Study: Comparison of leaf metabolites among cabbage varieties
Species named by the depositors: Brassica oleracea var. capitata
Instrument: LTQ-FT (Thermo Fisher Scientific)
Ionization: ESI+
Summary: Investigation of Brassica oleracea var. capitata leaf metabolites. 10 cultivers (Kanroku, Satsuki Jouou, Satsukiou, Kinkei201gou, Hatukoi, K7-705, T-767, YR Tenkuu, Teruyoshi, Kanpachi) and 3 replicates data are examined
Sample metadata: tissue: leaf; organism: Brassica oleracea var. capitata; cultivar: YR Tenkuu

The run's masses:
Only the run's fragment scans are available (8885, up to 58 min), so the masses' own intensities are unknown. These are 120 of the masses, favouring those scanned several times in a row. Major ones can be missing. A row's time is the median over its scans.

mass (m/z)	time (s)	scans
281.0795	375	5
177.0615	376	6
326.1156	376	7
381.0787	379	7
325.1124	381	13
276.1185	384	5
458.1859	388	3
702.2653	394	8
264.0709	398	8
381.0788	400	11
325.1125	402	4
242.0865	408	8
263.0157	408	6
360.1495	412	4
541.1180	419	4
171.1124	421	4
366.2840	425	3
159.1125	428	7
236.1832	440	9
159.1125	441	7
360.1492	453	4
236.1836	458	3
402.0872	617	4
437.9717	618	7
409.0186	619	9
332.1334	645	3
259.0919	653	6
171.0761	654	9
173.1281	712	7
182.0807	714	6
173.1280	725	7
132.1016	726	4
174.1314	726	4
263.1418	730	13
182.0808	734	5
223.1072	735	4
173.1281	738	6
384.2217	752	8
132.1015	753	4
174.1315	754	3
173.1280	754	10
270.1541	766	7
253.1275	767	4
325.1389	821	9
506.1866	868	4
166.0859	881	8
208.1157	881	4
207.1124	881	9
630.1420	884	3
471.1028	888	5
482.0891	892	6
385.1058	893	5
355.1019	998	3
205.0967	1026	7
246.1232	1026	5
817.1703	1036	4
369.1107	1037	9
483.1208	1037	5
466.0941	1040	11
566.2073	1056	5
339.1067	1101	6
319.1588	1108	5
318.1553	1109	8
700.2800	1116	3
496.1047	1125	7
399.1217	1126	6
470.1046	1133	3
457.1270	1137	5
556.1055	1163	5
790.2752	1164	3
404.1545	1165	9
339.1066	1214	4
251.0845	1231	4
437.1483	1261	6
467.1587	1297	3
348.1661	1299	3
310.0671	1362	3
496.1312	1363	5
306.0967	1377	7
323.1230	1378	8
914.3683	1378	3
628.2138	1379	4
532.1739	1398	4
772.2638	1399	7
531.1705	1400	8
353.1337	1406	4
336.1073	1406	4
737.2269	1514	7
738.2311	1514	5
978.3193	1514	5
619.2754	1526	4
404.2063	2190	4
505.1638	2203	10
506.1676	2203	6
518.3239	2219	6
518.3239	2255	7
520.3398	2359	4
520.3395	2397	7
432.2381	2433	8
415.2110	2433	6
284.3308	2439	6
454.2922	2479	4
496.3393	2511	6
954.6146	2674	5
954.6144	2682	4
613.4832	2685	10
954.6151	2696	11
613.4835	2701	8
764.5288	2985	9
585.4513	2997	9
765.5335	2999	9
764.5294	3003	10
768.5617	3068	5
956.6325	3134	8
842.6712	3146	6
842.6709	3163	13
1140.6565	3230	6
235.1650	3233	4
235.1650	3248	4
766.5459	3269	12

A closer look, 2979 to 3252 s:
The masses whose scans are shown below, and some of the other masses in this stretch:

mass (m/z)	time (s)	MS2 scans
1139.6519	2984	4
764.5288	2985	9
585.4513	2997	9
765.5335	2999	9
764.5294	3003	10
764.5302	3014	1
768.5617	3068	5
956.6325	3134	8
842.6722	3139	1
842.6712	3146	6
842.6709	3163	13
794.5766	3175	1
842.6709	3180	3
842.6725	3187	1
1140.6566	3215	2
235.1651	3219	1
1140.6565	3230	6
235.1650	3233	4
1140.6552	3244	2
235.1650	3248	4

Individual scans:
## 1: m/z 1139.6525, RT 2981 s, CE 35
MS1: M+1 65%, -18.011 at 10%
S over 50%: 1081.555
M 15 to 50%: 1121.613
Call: Tentative composition C60H92KN8O11+. This ion alone may not settle the call. Much of the strong signal is not assigned to this ion.

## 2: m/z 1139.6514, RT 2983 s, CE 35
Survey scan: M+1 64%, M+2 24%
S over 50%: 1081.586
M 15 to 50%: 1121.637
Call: [M+K]+ of C60H92N8O11; probably Aureobasidin A, CCC(C)C1NC(=O)C2CCCN2C(=O)C(Cc2ccccc2)N(C)C(=O)C(Cc2ccccc2)NC(=O)C(C(C)C)N(C)C(=O)C(C(C)CC)OC(=O)C(C(C)(C)O)N(C)C(=O)C(CC(C)C)NC(=O)C(C(C)C)N(C)C1=O or a near isomer. This ion alone may not settle the call.
Annotated peaks:
  1121.637: C60H90KN8O10+

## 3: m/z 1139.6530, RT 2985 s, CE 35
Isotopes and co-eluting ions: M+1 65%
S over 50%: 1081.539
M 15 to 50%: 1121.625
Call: Tentative composition C60H92KN8O11+. This ion alone may not settle the call. Much of the strong signal is not assigned to this ion.

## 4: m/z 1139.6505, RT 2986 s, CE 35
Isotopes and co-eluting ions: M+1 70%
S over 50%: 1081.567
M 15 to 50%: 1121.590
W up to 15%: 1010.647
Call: [M+K]+ of C60H92N8O11; a weak lead is Aureobasidin A, CCC(C)C1NC(=O)C2CCCN2C(=O)C(Cc2ccccc2)N(C)C(=O)C(Cc2ccccc2)NC(=O)C(C(C)C)N(C)C(=O)C(C(C)CC)OC(=O)C(C(C)(C)O)N(C)C(=O)C(CC(C)C)NC(=O)C(C(C)C)N(C)C1=O or something close to it. This ion alone may not settle the call.
Annotated peaks:
  1081.567: C56H82KN8O11+

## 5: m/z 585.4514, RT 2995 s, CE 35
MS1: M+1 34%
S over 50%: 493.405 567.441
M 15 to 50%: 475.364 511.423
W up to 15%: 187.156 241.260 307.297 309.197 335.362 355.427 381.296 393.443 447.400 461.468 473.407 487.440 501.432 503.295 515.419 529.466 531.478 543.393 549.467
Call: Tentative composition C37H61O5+.
Annotated peaks:
  307.297: C21H39O+
  381.296: C23H41O4+
  493.405: C34H53O2+
  501.432: C33H57O3+
  529.466: C35H61O3+
  567.441: C37H59O4+

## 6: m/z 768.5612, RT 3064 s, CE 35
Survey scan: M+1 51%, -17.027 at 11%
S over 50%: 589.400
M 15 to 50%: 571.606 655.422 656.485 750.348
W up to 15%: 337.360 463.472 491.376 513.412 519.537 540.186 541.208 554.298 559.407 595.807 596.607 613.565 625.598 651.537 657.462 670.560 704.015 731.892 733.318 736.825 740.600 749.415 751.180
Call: Tentatively the lipid HexCer 37:4;O4 (C43H77NO10, [M+H]+). This scan alone may not settle the call.
Annotated peaks:
  491.376: C30H51O5+
  513.412: C30H57O6+
  589.400: C31H57O10+
  656.485: C40H66NO6+
  657.462: C36H65O10+
  670.560: C39H76NO7+

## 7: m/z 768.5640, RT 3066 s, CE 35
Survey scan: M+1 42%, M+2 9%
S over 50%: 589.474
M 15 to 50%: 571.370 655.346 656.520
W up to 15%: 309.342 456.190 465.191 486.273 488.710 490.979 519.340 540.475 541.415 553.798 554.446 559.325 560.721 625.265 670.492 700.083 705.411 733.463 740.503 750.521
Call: Tentatively the lipid HexCer 37:4;O4 (C43H77NO10, [M+H]+). This scan alone may not settle the call.
Annotated peaks:
  486.273: C24H40NO9+
  540.475: C36H62NO2+
  541.415: C31H57O7+
  554.446: C32H60NO6+
  656.520: C41H70NO5+
  670.492: C37H68NO9+

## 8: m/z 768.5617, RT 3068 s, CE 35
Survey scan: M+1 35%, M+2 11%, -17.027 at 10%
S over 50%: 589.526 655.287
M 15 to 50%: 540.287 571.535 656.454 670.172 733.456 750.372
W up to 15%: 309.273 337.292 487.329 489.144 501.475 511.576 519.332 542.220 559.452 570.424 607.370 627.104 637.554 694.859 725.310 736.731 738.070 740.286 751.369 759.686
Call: Tentatively the lipid HexCer 37:4;O4 (C43H77NO10, [M+H]+). This scan alone may not settle the call.
Annotated peaks:
  487.329: C26H47O8+
  559.452: C32H63O7+
  570.424: C28H60NO10+

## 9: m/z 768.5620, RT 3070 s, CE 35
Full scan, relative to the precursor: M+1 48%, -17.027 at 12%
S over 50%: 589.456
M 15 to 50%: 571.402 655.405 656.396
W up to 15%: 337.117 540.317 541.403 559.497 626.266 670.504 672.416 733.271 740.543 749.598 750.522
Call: Tentatively the lipid HexCer 37:4;O4 (C43H77NO10, [M+H]+). This scan alone may not settle the call.
Annotated peaks:
  540.317: C28H46NO9+
  559.497: C33H67O6+
  670.504: C41H68NO6+

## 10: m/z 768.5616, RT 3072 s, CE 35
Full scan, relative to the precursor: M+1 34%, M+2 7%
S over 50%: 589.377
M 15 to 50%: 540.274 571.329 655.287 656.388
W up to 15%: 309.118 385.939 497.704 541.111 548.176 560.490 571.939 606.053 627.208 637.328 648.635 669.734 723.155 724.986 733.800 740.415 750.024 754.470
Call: Tentative composition C43H78NO10+. This scan alone may not settle the call. Much of the strong signal is not assigned to this ion.

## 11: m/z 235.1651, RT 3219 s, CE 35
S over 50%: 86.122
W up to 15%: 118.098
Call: Composition C10H23N2O4+; not identified further. This scan alone may not settle the call. Much of the strong signal is not assigned to this ion. The spectrum may be mixed.

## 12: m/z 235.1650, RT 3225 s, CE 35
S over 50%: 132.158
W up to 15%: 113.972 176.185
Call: Composition C10H23N2O4+; not identified further. This scan alone may not settle the call. The spectrum may be mixed.

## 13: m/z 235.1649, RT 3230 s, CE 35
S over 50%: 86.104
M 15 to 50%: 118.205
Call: Composition C10H23N2O4+; not identified further. This scan alone may not settle the call. Much of the strong signal is not assigned to this ion. The spectrum may be mixed.

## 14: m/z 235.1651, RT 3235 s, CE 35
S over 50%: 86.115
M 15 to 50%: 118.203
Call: Composition C10H23N2O4+; not identified further. This scan alone may not settle the call. Much of the strong signal is not assigned to this ion. The spectrum may be mixed.

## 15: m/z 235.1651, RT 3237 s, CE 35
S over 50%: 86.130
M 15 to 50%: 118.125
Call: Composition C10H23N2O4+; not identified further. This scan alone may not settle the call. Much of the strong signal is not assigned to this ion. The spectrum may be mixed.

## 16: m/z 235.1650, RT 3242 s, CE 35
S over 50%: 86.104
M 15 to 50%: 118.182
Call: Composition C10H23N2O4+; not identified further. This scan alone may not settle the call. Much of the strong signal is not assigned to this ion. The spectrum may be mixed.

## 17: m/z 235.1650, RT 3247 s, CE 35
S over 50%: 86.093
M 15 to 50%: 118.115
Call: Composition C10H23N2O4+; not identified further. This scan alone may not settle the call. Much of the strong signal is not assigned to this ion. The spectrum may be mixed.

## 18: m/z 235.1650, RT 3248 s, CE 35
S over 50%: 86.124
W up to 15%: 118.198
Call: Composition C10H23N2O4+; not identified further. This scan alone may not settle the call. Much of the strong signal is not assigned to this ion. The spectrum may be mixed.

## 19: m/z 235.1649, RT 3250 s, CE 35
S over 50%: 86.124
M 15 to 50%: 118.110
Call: Composition C10H23N2O4+; not identified further. This scan alone may not settle the call. Much of the strong signal is not assigned to this ion. The spectrum may be mixed.

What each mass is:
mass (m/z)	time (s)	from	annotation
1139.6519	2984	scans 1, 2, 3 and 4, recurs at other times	likely Aureobasidin A or an isomer, C60H92N8O11 [M+K]+ (perhaps background, or a peak's tail)
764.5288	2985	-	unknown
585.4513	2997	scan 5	tentatively C37H61O5+
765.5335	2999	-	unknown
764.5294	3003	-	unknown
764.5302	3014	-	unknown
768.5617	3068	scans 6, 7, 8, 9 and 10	tentatively HexCer 37:4;O4, C43H77NO10 [M+H]+
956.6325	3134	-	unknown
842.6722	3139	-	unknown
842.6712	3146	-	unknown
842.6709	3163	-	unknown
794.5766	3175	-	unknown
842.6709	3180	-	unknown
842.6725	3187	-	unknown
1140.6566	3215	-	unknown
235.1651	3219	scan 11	probably C10H23N2O4+ (the spectrum may be mixed)
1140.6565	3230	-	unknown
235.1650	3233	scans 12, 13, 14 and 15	probably C10H23N2O4+ (the spectrum may be mixed)
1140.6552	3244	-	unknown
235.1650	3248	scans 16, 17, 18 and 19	probably C10H23N2O4+ (the spectrum may be mixed)